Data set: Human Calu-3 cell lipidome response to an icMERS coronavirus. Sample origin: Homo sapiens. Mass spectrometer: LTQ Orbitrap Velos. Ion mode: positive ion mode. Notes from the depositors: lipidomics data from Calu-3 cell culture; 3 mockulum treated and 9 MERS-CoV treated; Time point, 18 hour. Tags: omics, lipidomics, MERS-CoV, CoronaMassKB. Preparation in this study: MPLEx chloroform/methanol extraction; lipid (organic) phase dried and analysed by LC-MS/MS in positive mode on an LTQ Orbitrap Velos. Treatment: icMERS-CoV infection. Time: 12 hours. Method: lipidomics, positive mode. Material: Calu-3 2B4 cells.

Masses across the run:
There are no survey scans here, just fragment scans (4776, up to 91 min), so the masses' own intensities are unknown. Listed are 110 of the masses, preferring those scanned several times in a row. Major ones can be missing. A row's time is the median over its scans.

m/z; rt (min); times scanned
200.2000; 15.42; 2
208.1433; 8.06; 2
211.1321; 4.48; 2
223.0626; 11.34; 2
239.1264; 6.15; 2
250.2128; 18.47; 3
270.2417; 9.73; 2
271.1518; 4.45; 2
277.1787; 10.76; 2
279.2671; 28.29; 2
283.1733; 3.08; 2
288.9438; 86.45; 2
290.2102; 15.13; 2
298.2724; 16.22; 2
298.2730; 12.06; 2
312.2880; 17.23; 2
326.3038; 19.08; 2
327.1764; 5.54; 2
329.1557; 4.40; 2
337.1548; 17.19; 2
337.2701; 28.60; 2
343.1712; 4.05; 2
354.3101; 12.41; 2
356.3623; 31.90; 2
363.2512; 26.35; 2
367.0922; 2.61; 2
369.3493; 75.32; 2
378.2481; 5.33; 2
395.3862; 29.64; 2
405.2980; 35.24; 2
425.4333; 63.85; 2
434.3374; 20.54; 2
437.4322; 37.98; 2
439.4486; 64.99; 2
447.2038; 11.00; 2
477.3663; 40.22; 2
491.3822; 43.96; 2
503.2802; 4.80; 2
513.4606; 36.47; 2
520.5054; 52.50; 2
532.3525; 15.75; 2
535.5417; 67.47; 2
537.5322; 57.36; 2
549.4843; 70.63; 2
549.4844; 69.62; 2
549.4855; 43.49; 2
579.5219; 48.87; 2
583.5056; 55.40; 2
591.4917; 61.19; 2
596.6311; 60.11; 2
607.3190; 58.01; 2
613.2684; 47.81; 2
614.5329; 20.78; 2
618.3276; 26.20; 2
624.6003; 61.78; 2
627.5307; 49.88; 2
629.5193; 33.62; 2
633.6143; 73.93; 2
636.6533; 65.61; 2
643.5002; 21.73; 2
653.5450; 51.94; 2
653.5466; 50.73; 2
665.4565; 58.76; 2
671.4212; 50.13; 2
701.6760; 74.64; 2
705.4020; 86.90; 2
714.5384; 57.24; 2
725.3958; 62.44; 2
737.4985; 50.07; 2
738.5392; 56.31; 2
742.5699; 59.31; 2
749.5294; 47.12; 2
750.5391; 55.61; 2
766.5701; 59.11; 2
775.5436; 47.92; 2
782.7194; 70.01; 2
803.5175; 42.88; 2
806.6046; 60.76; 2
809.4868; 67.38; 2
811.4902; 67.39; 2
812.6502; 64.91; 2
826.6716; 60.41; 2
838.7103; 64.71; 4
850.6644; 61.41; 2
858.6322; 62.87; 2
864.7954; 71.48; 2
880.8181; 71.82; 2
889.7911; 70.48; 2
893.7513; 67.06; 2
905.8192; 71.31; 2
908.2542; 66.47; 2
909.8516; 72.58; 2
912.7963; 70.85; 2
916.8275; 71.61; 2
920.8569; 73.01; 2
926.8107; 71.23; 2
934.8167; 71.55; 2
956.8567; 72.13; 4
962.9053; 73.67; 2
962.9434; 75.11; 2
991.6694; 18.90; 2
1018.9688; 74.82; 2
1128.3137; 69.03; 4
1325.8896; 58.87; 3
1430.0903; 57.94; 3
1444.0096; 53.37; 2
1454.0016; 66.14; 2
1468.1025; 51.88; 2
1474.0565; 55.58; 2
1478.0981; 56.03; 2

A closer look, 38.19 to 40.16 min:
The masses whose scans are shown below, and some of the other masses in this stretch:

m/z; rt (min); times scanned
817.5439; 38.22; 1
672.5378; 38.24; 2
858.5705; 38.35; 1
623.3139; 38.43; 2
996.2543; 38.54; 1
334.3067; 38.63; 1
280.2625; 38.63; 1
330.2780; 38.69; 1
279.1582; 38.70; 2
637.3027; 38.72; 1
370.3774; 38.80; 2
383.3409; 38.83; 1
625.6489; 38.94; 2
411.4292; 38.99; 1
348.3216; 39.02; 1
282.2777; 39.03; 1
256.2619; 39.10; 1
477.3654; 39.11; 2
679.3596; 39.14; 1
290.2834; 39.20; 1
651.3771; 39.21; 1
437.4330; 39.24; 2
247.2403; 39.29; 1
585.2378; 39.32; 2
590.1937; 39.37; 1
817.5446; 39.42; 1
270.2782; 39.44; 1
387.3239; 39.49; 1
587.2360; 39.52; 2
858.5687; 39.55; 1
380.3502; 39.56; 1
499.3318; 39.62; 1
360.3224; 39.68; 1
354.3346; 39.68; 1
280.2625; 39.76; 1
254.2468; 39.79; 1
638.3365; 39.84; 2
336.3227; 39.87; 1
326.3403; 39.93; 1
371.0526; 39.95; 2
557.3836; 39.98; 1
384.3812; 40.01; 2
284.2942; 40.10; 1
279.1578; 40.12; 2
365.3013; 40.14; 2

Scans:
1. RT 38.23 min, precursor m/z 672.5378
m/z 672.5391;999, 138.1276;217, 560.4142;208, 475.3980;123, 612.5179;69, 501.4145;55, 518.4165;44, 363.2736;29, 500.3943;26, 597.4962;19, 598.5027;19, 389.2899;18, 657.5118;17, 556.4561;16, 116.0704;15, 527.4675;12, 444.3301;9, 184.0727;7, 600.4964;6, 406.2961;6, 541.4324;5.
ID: Neutral losses: C2H4O2 to 612.5179. Formula candidates: C38H74NO8+ 0.85. Top candidate: [M+H]+ of C38H73NO8. Assuming C38H74NO8+: assigned product ions: 612.5179 C36H70NO6+, 598.5027 C35H68NO6+, 560.4142 C30H58NO8+, 556.4561 C32H62NO6+, 527.4675 C32H63O5+, 501.4145 C29H57O6+, 500.3943 C28H54NO6+, 475.3980 C27H55O6+, 444.3301 C24H46NO6+, 389.2899 C21H41O6+, 363.2736 C19H39O6+, 138.1276 C9H16N+, 116.0704 C5H10NO2+.

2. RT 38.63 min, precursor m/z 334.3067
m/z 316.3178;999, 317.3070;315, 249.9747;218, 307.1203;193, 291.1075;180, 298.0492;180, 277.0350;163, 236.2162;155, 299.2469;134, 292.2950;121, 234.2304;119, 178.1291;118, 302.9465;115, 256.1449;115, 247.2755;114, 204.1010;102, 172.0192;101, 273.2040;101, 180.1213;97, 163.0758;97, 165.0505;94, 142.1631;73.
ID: Tentative composition C20H41NNaO+. Another ion of the same compound would help confirm this. Some main peaks are unassigned, so the spectrum may be mixed.

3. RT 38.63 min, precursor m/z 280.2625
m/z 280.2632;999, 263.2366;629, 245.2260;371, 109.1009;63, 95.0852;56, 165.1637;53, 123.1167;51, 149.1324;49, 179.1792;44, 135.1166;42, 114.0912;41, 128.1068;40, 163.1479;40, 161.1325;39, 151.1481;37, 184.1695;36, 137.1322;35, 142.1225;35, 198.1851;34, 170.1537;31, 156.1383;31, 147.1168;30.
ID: The ion is C18H34NO+.
Peaks: 280.2632 C18H34NO+ precursor; 263.2366 C18H31O+; 245.2260 C18H29+; 198.1851 C12H24NO+; 184.1695 C11H22NO+; 179.1792 C13H23+; 170.1537 C10H20NO+; 165.1637 C12H21+; 163.1479 C12H19+; 156.1383 C9H18NO+; 151.1481 C11H19+; 149.1324 C11H17+; 147.1168 C11H15+; 142.1225 C8H16NO+; 137.1322 C10H17+; 135.1166 C10H15+; 128.1068 C7H14NO+; 123.1167 C9H15+; 114.0912 C6H12NO+; 109.1009 C8H13+; 95.0852 C7H11+

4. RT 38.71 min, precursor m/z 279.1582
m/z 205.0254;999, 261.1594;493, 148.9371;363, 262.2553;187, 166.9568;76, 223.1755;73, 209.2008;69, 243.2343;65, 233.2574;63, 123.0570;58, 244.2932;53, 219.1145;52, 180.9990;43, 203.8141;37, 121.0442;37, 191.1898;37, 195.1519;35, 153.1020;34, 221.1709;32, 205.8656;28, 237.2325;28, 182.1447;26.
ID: The ion is C16H23O4+. This scan alone may not settle the call. Some main peaks are unassigned, so the spectrum may be mixed.

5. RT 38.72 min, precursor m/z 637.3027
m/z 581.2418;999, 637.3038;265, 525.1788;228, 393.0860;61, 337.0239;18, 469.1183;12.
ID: Neutral losses: C4H8 to 581.2418. Formula candidates: C29H49O15+ 0.87. Top candidate: [M+H]+ of C29H48O15. Assuming C29H49O15+: assigned product ions: 581.2418 C25H41O15+, 525.1788 C21H33O15+, 393.0860 C11H21O15+.

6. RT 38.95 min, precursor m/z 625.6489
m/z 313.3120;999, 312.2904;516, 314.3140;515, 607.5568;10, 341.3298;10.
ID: Tentative composition C40H83N2O2+. What was isolated is the M+2 isotope of that ion.

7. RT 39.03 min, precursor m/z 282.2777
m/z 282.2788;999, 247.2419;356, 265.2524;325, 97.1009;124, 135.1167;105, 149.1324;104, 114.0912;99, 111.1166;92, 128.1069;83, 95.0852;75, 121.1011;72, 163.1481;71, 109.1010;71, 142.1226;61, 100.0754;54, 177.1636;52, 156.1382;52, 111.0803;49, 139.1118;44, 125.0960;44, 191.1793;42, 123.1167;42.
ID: Tentatively the lipid FA 18:1 amide (C18H35NO, [M+H]+).
Peaks: 282.2788 C18H36NO+ precursor; 265.2524 C18H33O+; 247.2419 C18H31+; 156.1382 C9H18NO+; 149.1324 C11H17+; 142.1226 C8H16NO+; 139.1118 C9H15O+; 135.1167 C10H15+; 128.1069 C7H14NO+; 125.0960 C8H13O+; 123.1167 C9H15+; 121.1011 C9H13+; 114.0912 C6H12NO+; 111.1166 C8H15+; 111.0803 C7H11O+; 109.1010 C8H13+; 100.0754 C5H10NO+; 97.1009 C7H13+; 95.0852 C7H11+

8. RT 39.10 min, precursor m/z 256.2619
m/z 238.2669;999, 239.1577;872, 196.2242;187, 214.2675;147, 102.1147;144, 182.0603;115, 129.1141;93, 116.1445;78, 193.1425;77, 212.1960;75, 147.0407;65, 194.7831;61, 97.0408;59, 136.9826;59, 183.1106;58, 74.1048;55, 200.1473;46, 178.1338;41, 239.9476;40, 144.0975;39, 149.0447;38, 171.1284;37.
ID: Tentative composition C16H34NO+. Some main peaks are unassigned, so the spectrum may be mixed.

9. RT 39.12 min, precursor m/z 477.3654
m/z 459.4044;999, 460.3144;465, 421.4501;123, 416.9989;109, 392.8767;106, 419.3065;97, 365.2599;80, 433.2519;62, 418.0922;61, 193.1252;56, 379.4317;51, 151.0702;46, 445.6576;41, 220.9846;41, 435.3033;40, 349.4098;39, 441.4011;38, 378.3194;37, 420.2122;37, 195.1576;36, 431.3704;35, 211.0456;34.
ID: Tentative composition C28H49N2O4+. This scan alone may not settle the call. Some main peaks are unassigned, so the spectrum may be mixed.

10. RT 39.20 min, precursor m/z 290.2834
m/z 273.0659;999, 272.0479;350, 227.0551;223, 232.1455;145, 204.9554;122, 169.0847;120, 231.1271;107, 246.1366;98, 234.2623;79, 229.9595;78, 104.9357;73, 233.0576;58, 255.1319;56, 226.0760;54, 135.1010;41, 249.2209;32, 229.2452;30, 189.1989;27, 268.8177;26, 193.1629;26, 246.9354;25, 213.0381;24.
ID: Tentative composition C20H36N+. This scan alone may not settle the call. Some main peaks are unassigned, so the spectrum may be mixed.

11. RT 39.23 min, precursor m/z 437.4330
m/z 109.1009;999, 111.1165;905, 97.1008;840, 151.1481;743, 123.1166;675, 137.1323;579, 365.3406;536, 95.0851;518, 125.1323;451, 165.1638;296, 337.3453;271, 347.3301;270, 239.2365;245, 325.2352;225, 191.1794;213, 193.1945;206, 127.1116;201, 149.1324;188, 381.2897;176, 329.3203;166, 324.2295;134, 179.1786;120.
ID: C29H57O2+; most likely C29H56O2 as [M+H]+. No structure assigned.
Peaks: 365.3406 C24H45O2+; 337.3453 C23H45O+; 239.2365 C16H31O+; 193.1945 C14H25+; 191.1794 C14H23+; 179.1786 C13H23+; 165.1638 C12H21+; 151.1481 C11H19+; 149.1324 C11H17+; 137.1323 C10H17+; 127.1116 C8H15O+; 125.1323 C9H17+; 123.1166 C9H15+; 111.1165 C8H15+; 109.1009 C8H13+; 97.1008 C7H13+; 95.0851 C7H11+

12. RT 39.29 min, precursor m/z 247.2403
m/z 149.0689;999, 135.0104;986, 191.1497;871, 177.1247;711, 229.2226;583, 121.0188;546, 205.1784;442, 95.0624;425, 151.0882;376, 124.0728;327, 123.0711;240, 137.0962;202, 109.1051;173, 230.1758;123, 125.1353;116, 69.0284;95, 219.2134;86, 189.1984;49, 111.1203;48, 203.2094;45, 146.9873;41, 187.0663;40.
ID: Tentative composition C18H31+. This scan alone may not settle the call. Some main peaks are unassigned, so the spectrum may be mixed.

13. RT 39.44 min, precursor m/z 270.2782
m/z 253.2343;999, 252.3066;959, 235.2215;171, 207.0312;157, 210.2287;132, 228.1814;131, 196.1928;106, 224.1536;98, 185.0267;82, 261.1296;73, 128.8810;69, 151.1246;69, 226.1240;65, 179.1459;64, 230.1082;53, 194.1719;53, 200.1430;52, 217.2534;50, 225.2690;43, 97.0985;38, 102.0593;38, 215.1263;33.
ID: Tentative composition C17H36NO+. This scan alone may not settle the call. Some main peaks are unassigned, so the spectrum may be mixed.

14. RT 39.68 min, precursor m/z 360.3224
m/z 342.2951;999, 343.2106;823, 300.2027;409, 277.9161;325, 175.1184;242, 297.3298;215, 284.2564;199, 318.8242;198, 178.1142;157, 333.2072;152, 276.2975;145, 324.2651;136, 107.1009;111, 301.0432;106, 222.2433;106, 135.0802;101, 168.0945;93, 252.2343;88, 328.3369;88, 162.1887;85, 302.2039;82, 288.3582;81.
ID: The ion is C22H43NNaO+. Another ion of the same compound would help confirm this. Some main peaks are unassigned, so the spectrum may be mixed.

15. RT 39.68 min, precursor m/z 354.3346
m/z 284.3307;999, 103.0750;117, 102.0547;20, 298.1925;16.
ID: C22H44NO2+; most likely C22H43NO2 as [M+H]+. No structure assigned.
Peaks: 284.3307 C19H42N+; 103.0750 C5H11O2+

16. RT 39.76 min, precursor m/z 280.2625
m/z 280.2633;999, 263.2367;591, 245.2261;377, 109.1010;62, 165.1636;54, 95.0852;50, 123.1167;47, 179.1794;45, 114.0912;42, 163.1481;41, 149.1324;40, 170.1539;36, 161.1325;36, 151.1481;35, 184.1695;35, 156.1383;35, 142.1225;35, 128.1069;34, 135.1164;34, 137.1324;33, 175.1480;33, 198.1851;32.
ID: The ion is C18H34NO+.
Peaks: 280.2633 C18H34NO+ precursor; 263.2367 C18H31O+; 245.2261 C18H29+; 198.1851 C12H24NO+; 184.1695 C11H22NO+; 179.1794 C13H23+; 170.1539 C10H20NO+; 165.1636 C12H21+; 163.1481 C12H19+; 156.1383 C9H18NO+; 151.1481 C11H19+; 149.1324 C11H17+; 142.1225 C8H16NO+; 137.1324 C10H17+; 135.1164 C10H15+; 128.1069 C7H14NO+; 123.1167 C9H15+; 114.0912 C6H12NO+; 109.1010 C8H13+; 95.0852 C7H11+

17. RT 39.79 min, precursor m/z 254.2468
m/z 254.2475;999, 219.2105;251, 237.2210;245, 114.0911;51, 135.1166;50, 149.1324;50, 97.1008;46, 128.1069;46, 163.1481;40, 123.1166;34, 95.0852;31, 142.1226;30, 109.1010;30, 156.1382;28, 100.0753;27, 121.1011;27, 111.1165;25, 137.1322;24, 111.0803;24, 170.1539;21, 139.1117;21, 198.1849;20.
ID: C16H32NO+; most likely C16H31NO as [M+H]+. No structure assigned.
Peaks: 254.2475 C16H32NO+ precursor; 237.2210 C16H29O+; 219.2105 C16H27+; 198.1849 C12H24NO+; 170.1539 C10H20NO+; 156.1382 C9H18NO+; 142.1226 C8H16NO+; 139.1117 C9H15O+; 137.1322 C10H17+; 135.1166 C10H15+; 128.1069 C7H14NO+; 123.1166 C9H15+; 121.1011 C9H13+; 114.0911 C6H12NO+; 111.1165 C8H15+; 111.0803 C7H11O+; 109.1010 C8H13+; 100.0753 C5H10NO+; 97.1008 C7H13+; 95.0852 C7H11+

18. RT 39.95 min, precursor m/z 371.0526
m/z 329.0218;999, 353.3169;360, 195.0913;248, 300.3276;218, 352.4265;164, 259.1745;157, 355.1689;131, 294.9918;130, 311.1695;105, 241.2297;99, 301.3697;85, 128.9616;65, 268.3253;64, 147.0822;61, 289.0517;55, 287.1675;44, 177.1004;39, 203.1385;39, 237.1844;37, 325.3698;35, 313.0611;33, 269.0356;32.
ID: Likely metal adduct ion. This scan alone may not settle the call.

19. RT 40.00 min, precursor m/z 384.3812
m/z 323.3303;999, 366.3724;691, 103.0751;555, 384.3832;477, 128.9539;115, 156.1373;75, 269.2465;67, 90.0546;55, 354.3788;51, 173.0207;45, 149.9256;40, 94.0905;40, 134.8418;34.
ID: C24H50NO2+; most likely C24H49NO2 as [M+H]+. No structure assigned.
Possible structures for C24H49NO2 [M+H]+ (probability): NAE 22:0, CCCCCCCCCCCCCCCCCCCCCC(=O)NCCO: 16%; none of these: 84%
Peaks: 384.3832 C24H50NO2+ precursor; 366.3724 C24H48NO+; 323.3303 C22H43O+; 269.2465 C17H33O2+; 156.1373 C9H18NO+; 103.0751 C5H11O2+; 90.0546 C3H8NO2+

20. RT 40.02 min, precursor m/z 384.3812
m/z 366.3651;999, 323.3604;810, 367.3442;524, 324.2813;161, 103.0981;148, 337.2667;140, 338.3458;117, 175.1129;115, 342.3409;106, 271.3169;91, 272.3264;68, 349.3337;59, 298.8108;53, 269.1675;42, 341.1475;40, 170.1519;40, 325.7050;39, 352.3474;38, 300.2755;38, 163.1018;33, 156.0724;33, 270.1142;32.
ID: Tentative composition C24H50NO2+.

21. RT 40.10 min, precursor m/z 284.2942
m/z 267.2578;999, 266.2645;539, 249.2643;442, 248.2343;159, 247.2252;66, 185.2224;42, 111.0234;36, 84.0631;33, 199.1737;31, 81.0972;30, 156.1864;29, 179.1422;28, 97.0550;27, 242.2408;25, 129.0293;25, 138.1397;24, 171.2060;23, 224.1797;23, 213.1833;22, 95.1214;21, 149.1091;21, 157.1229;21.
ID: Tentative composition C18H38NO+. This scan alone may not settle the call. Some main peaks are unassigned, so the spectrum may be mixed.

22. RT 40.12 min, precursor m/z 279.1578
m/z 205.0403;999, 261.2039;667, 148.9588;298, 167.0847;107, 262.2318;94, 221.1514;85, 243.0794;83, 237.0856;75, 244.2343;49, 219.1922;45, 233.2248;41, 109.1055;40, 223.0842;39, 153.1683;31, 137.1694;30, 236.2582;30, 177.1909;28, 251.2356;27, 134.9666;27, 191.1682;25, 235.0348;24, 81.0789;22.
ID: The ion is C16H23O4+. This scan alone may not settle the call. Some main peaks are unassigned, so the spectrum may be mixed.

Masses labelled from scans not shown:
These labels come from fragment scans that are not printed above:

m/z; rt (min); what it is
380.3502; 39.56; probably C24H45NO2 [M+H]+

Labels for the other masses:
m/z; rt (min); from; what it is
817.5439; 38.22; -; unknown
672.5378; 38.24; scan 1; unknown
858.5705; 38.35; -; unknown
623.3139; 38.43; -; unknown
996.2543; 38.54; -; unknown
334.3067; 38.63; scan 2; tentatively C20H41NNaO+ (the spectrum may be mixed)
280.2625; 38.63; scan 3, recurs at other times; C18H34NO+ (perhaps background, or a peak's tail)
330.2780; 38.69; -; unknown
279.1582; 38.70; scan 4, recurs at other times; probably C16H23O4+ (the spectrum may be mixed) (perhaps background, or a peak's tail)
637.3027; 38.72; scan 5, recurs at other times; unknown (perhaps background, or a peak's tail)
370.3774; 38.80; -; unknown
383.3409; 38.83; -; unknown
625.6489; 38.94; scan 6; perhaps an isotope peak of C40H83N2O2+
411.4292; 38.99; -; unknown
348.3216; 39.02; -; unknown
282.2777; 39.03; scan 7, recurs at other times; tentatively FA 18:1 amide, C18H35NO [M+H]+, usually a lab contaminant (perhaps background, or a peak's tail)
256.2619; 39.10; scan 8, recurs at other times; tentatively C16H34NO+ (the spectrum may be mixed) (perhaps background, or a peak's tail)
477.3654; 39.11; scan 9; tentatively C28H49N2O4+ (the spectrum may be mixed)
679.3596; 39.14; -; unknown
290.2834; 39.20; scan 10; tentatively C20H36N+ (the spectrum may be mixed)
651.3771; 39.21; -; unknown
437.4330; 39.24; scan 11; probably C29H56O2 [M+H]+
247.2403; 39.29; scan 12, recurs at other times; tentatively C18H31+ (the spectrum may be mixed) (perhaps background, or a peak's tail)
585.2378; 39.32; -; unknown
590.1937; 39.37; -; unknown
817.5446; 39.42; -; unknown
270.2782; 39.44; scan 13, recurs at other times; tentatively C17H36NO+ (the spectrum may be mixed) (perhaps background, or a peak's tail)
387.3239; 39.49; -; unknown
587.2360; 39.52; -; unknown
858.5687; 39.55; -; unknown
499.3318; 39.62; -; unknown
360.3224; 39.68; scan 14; probably C22H43NNaO+ (the spectrum may be mixed)
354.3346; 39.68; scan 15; probably C22H43NO2 [M+H]+
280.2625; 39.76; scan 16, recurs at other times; C18H34NO+ (perhaps background, or a peak's tail)
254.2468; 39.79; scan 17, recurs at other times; probably C16H31NO [M+H]+ (perhaps background, or a peak's tail)
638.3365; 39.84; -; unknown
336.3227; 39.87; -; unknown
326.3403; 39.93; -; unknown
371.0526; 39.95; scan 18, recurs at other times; probably a metal adduct ion (perhaps background, or a peak's tail)
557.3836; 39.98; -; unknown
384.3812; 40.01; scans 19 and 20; probably C24H49NO2 [M+H]+
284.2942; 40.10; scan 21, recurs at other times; tentatively C18H38NO+ (the spectrum may be mixed) (perhaps background, or a peak's tail)
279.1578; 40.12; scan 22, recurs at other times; probably C16H23O4+ (the spectrum may be mixed) (perhaps background, or a peak's tail)
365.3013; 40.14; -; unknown